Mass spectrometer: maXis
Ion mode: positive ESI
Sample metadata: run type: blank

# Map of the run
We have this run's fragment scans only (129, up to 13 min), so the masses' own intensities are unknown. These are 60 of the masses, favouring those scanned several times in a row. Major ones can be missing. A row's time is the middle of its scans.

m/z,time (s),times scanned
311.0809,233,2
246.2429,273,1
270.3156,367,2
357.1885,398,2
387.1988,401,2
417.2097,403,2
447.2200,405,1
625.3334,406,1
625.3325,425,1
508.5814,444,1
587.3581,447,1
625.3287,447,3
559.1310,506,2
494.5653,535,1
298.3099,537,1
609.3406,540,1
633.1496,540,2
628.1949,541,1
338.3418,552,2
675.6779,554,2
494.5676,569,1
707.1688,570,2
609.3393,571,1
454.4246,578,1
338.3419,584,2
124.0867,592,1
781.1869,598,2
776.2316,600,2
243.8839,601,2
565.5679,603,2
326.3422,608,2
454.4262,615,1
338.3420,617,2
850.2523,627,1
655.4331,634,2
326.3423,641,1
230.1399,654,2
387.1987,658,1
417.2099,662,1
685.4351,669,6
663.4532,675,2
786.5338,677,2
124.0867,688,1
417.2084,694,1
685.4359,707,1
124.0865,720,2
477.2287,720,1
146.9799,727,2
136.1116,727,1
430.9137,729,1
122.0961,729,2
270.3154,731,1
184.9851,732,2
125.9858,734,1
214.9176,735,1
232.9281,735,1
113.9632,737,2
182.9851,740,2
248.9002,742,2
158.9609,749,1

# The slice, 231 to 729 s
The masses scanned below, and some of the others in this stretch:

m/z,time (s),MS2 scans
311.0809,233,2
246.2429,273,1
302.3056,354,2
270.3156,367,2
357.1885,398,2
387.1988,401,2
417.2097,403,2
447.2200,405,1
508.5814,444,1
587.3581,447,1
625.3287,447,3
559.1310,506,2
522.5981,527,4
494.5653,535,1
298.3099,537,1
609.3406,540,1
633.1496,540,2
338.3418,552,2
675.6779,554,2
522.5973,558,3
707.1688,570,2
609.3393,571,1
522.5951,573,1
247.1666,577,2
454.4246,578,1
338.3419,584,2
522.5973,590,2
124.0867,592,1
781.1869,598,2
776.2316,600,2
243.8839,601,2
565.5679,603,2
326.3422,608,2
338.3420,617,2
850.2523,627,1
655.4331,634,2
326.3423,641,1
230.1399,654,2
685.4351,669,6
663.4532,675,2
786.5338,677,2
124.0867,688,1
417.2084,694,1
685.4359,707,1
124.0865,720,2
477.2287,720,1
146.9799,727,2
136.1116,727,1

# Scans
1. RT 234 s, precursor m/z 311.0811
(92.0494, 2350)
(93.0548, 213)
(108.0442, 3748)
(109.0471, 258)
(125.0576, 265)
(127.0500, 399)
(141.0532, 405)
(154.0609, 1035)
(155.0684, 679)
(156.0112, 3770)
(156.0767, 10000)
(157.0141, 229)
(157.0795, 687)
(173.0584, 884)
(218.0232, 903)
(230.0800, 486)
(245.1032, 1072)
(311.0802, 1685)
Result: [M+H]+ of C12H14N4O4S, probably Sulfadimethoxine, COc1cc(NS(=O)(=O)c2ccc(N)cc2)nc(OC)n1. Estimated probability 0.79. Likely class: Benzene and substituted derivatives.
Peak assignments: m/z 92.0494 C6H6N+; m/z 108.0442 C6H6NO+; m/z 154.0609 C6H8N3O2+; m/z 156.0112 C6H6NO2S+; m/z 156.0767 C6H10N3O2+; m/z 218.0232 C6H8N3O4S+ (C6H7N lost); m/z 245.1032 C12H13N4O2+ (H2O2S lost); m/z 311.0802 C12H15N4O4S+ (precursor)
Ranked candidates for C12H14N4O4S [M+H]+: Sulfadimethoxine, COc1cc(NS(=O)(=O)c2ccc(N)cc2)nc(OC)n1: 0.79; sulphamoprine, COc1cc(OC)nc(NS(=O)(=O)c2ccc(N)cc2)n1: 0.09; Sulfadoxine, COc1ncnc(NS(=O)(=O)c2ccc(N)cc2)c1OC: 0.05; something else: 0.07

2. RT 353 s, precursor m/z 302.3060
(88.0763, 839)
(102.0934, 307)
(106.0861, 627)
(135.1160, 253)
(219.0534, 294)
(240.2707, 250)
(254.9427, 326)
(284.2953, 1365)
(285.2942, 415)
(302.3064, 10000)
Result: Composition C18H40NO2+; not identified further. Estimated probability 1.00.
Peak assignments: m/z 135.1160 C10H15+; m/z 240.2707 C16H34N+ (C2H6O2 lost); m/z 284.2953 C18H38NO+ (H2O lost); m/z 302.3064 C18H40NO2+ (precursor)

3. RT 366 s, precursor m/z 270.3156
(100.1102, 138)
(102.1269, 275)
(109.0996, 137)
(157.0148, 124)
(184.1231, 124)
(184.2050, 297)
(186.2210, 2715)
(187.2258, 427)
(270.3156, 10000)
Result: Composition C18H40N+; not identified further. Estimated probability 1.00. Likely class: Organonitrogen compounds.
Peak assignments: m/z 100.1102 C6H14N+; m/z 102.1269 C6H16N+; m/z 184.2050 C12H26N+ (C6H14 lost); m/z 186.2210 C12H28N+ (C6H12 lost); m/z 270.3156 C18H40N+ (precursor)

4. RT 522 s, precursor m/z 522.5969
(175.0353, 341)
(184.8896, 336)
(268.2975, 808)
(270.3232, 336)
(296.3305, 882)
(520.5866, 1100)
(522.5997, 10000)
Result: Tentative composition C36H76N+.

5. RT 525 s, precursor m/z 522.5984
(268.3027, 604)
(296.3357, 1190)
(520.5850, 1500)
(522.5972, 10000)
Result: Tentative composition C36H76N+.

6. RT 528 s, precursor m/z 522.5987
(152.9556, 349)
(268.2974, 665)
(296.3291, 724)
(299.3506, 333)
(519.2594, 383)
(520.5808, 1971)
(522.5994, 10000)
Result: Tentative composition C36H76N+.

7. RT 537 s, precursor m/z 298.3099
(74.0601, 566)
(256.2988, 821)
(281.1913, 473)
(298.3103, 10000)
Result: Composition C19H40NO+; not identified further. Estimated probability 0.97.
Peak assignments: m/z 74.0601 C3H8NO+; m/z 256.2988 C17H38N+ (C2H2O lost); m/z 298.3103 C19H40NO+ (precursor)
Ranked candidates for C19H39NO [M+H]+: N-hexadecyl-N-methylacetamide, CCCCCCCCCCCCCCCCN(C)C(C)=O: 0.10; something else: 0.90

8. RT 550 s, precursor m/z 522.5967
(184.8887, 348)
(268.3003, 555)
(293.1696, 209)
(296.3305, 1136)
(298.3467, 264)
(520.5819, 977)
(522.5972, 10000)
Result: Tentative composition C36H76N+. Estimated probability 0.86.
Peak assignments: m/z 268.3003 C18H38N+; m/z 296.3305 C20H42N+; m/z 298.3467 C20H44N+; m/z 522.5972 C36H76N+ (precursor)
Ranked candidates for C36H76N [M]+: hexadecyl-dimethyl-octadecylazanium, CCCCCCCCCCCCCCCCCC[N+](C)(C)CCCCCCCCCCCCCCCC: 0.16; diethyl(dihexadecyl)azanium, CCCCCCCCCCCCCCCC[N+](CC)(CC)CCCCCCCCCCCCCCCC: 0.10; dihexadecyl-methyl-propylazanium, CCCCCCCCCCCCCCCC[N+](C)(CCC)CCCCCCCCCCCCCCCC: 0.03; something else: 0.71

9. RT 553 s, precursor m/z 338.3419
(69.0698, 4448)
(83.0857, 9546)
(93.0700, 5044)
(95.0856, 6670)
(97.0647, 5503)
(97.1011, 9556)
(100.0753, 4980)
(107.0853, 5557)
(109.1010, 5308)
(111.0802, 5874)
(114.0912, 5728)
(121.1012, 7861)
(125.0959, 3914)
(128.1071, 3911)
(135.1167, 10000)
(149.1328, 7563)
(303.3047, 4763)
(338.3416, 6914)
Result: Tentatively the lipid FA 22:1 amide (C22H43NO, [M+H]+). Estimated probability 0.51.
Peak assignments: m/z 69.0698 C5H9+; m/z 83.0857 C6H11+; m/z 93.0700 C7H9+; m/z 95.0856 C7H11+; m/z 97.0647 C6H9O+; m/z 97.1011 C7H13+; m/z 100.0753 C5H10NO+; m/z 107.0853 C8H11+; m/z 109.1010 C8H13+; m/z 111.0802 C7H11O+; m/z 114.0912 C6H12NO+; m/z 121.1012 C9H13+; m/z 125.0959 C8H13O+; m/z 128.1071 C7H14NO+; m/z 135.1167 C10H15+; m/z 149.1328 C11H17+; m/z 303.3047 C22H39+ (H2O + NH3 lost); m/z 338.3416 C22H44NO+ (precursor)

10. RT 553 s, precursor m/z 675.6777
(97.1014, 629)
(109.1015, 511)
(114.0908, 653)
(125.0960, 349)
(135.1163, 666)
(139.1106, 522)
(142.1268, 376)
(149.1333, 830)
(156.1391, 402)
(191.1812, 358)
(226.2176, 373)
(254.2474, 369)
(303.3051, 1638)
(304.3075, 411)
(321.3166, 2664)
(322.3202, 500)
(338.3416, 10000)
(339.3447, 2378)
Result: Comes out with scan 9, and the two masses fit one molecule, C22H43NO, as [M+H]+ there and [2M+H]+ here. That would make the ion C44H87N2O2+.
Peak assignments: m/z 97.1014 C7H13+; m/z 109.1015 C8H13+; m/z 114.0908 C6H12NO+; m/z 135.1163 C10H15+; m/z 139.1106 C9H15O+; m/z 149.1333 C11H17+; m/z 156.1391 C9H18NO+; m/z 303.3051 C22H39+; m/z 321.3166 C22H41O+; m/z 338.3416 C22H44NO+

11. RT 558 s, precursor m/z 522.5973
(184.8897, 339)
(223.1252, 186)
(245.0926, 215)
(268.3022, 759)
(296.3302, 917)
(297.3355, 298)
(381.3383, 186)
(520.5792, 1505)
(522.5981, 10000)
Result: Tentative composition C36H76N+.

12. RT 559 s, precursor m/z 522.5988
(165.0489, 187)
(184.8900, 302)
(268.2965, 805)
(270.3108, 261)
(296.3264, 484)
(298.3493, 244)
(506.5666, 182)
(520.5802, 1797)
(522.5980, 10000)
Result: C36H76N+; most likely C36H75N as [M+H]+. No structure assigned.

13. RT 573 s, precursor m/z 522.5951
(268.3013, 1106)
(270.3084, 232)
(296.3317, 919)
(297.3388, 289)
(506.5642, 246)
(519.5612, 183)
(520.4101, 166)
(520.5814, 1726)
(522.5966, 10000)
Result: C36H76N+; most likely C36H75N as [M+H]+. No structure assigned. Estimated probability 0.74. Likely class: Organonitrogen compounds.
Peak assignments: m/z 268.3013 C18H38N+; m/z 296.3317 C20H42N+; m/z 506.5642 C35H72N+ (CH4 lost); m/z 522.5966 C36H76N+ (precursor)

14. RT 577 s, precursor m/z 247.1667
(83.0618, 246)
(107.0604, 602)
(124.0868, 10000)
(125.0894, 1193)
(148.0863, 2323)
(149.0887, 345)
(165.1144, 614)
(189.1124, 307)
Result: Tentative composition C12H19N6+. Estimated probability 0.74.
Peak assignments: m/z 107.0604 C6H7N2+; m/z 124.0868 C6H10N3+; m/z 148.0863 C8H10N3+ (C4H9N3 lost); m/z 165.1144 C8H13N4+ (C4H6N2 lost)

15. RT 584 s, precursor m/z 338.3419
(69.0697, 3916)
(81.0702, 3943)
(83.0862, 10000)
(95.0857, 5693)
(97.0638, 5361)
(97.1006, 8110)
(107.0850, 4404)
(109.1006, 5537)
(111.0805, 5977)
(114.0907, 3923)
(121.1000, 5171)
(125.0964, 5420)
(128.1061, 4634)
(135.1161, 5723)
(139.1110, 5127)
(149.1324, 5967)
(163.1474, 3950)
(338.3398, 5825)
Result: Tentatively the lipid FA 22:1 amide (C22H43NO, [M+H]+). Estimated probability 0.58.
Peak assignments: m/z 69.0697 C5H9+; m/z 81.0702 C6H9+; m/z 83.0862 C6H11+; m/z 95.0857 C7H11+; m/z 97.0638 C6H9O+; m/z 97.1006 C7H13+; m/z 107.0850 C8H11+; m/z 109.1006 C8H13+; m/z 111.0805 C7H11O+; m/z 114.0907 C6H12NO+; m/z 121.1000 C9H13+; m/z 125.0964 C8H13O+; m/z 128.1061 C7H14NO+; m/z 135.1161 C10H15+; m/z 139.1110 C9H15O+; m/z 149.1324 C11H17+; m/z 163.1474 C12H19+; m/z 338.3398 C22H44NO+ (precursor)

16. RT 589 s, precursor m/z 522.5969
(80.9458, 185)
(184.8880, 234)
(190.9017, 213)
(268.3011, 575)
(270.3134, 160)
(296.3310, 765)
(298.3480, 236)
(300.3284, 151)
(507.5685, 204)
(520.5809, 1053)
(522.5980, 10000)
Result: Tentative composition C36H76N+. Estimated probability 0.88.
Peak assignments: m/z 268.3011 C18H38N+; m/z 270.3134 C18H40N+; m/z 296.3310 C20H42N+; m/z 298.3480 C20H44N+; m/z 522.5980 C36H76N+ (precursor)
Ranked candidates for C36H76N [M]+: hexadecyl-dimethyl-octadecylazanium, CCCCCCCCCCCCCCCCCC[N+](C)(C)CCCCCCCCCCCCCCCC: 0.16; diethyl(dihexadecyl)azanium, CCCCCCCCCCCCCCCC[N+](CC)(CC)CCCCCCCCCCCCCCCC: 0.06; CCCCCCCCCCCCCCCC[N+](C)(C)CCCCCCCCC(CC(C)(C)C)C(C)(C)C: 0.05; hexadecyl-dimethyl-octadecan-2-ylazanium, CCCCCCCCCCCCCCCCC(C)[N+](C)(C)CCCCCCCCCCCCCCCC: 0.04; something else: 0.69

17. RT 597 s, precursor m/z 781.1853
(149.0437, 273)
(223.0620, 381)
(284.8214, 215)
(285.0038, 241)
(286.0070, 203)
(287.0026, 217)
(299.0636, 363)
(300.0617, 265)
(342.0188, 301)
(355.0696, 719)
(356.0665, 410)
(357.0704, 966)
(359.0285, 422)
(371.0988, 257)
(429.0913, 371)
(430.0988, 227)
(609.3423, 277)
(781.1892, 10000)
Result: Reads as siloxane background ion. A better scan would help confirm this. Estimated probability 0.93.

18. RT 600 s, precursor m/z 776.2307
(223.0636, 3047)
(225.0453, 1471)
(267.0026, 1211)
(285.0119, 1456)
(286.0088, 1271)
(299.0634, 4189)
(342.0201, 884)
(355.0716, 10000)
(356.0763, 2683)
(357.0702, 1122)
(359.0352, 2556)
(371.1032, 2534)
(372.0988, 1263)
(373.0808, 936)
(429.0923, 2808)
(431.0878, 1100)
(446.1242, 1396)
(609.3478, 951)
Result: Reads as siloxane background ion. Estimated probability 0.95.

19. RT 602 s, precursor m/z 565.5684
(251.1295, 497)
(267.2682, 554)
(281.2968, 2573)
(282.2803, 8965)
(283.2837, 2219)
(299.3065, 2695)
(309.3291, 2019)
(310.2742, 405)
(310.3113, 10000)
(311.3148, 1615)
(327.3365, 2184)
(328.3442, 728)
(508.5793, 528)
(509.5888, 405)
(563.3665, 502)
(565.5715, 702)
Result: [M+H]+ of C36H72N2O2; probably N-[2-(hexadecanoylamino)ethyl]octadecanamide, CCCCCCCCCCCCCCCCCC(=O)NCCNC(=O)CCCCCCCCCCCCCCC or a near isomer. Estimated probability 0.73. Likely class: Fatty Acyls.
Peak assignments: m/z 267.2682 C18H35O+; m/z 281.2968 C18H37N2+; m/z 282.2803 C18H36NO+; m/z 299.3065 C18H39N2O+; m/z 309.3291 C20H41N2+; m/z 310.2742 C19H36NO2+; m/z 310.3113 C20H40NO+; m/z 327.3365 C20H43N2O+; m/z 565.5715 C36H73N2O2+ (precursor)

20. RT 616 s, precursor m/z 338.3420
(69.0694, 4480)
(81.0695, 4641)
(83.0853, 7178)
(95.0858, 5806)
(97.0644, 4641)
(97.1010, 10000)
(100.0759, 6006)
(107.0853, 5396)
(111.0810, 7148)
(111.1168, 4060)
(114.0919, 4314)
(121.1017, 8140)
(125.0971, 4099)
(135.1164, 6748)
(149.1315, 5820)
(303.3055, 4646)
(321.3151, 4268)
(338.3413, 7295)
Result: C22H44NO+; most likely C22H43NO as [M+H]+. No structure assigned. Estimated probability 0.94. Likely class: Fatty Acyls.
Peak assignments: m/z 69.0694 C5H9+; m/z 81.0695 C6H9+; m/z 83.0853 C6H11+; m/z 95.0858 C7H11+; m/z 97.0644 C6H9O+; m/z 97.1010 C7H13+; m/z 100.0759 C5H10NO+; m/z 107.0853 C8H11+; m/z 111.0810 C7H11O+; m/z 111.1168 C8H15+; m/z 114.0919 C6H12NO+; m/z 121.1017 C9H13+; m/z 125.0971 C8H13O+; m/z 135.1164 C10H15+; m/z 149.1315 C11H17+; m/z 303.3055 C22H39+ (H2O + NH3 lost); m/z 321.3151 C22H41O+ (NH3 lost); m/z 338.3413 C22H44NO+ (precursor)

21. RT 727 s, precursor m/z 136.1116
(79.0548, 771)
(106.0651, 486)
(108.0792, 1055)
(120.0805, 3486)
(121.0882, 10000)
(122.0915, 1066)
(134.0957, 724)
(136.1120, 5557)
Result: Composition C9H14N+; not identified further. Estimated probability 0.92.
Peak assignments: m/z 79.0548 C6H7+ (C3H7N lost); m/z 106.0651 C7H8N+ (C2H6 lost); m/z 108.0792 C7H10N+ (C2H4 lost); m/z 120.0805 C8H10N+ (CH4 lost); m/z 136.1120 C9H14N+ (precursor)

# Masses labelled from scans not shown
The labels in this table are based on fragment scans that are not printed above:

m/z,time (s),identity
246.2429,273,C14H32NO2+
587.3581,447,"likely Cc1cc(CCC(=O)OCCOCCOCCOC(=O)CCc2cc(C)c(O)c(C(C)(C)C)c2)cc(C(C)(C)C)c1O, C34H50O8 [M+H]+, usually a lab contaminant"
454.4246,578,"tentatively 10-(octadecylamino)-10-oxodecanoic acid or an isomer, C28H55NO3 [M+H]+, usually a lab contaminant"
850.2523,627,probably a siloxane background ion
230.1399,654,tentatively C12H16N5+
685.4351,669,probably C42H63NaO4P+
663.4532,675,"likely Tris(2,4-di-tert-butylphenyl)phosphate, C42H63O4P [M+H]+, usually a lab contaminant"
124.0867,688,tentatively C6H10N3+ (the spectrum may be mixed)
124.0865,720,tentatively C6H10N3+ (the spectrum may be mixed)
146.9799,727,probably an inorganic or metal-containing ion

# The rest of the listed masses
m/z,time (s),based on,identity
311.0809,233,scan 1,"likely Sulfadimethoxine, C12H14N4O4S [M+H]+, often an added standard"
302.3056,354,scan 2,C18H40NO2+
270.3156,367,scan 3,C18H40N+
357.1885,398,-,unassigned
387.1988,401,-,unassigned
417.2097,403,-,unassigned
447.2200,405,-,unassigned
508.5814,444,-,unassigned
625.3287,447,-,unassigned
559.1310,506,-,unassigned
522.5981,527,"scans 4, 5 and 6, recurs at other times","tentatively C36H76N+ (perhaps background, or a peak's tail)"
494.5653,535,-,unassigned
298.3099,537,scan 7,C19H40NO+
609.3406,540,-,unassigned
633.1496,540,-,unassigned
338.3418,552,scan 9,"tentatively FA 22:1 amide, C22H43NO [M+H]+, usually a lab contaminant"
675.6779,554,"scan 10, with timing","probably [2M+H]+ of the molecule that gives 338.3418 (tentatively FA 22:1 amide), usually a lab contaminant"
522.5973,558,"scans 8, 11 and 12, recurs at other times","probably C36H75N [M+H]+ (perhaps background, or a peak's tail)"
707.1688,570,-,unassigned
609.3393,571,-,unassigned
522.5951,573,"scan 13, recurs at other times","probably C36H75N [M+H]+ (perhaps background, or a peak's tail)"
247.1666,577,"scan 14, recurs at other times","tentatively C12H19N6+ (perhaps background, or a peak's tail)"
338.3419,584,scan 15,"tentatively FA 22:1 amide, C22H43NO [M+H]+, usually a lab contaminant"
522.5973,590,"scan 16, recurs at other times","tentatively C36H76N+ (perhaps background, or a peak's tail)"
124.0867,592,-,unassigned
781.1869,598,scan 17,probably a siloxane background ion
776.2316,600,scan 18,probably a siloxane background ion
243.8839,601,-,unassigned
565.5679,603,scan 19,"likely N-[2-(hexadecanoylamino)ethyl]octadecanamide or an isomer, C36H72N2O2 [M+H]+, usually a lab contaminant"
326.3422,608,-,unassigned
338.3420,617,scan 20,probably C22H43NO [M+H]+
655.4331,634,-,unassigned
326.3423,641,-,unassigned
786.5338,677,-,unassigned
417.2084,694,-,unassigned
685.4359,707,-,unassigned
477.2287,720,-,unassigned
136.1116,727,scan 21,C9H14N+

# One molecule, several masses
- At 552 s, 2 masses probably come from one molecule, tentatively FA 22:1 amide (C22H43NO), usually a lab contaminant: 338.3418 [M+H]+ and 675.6779 [2M+H]+.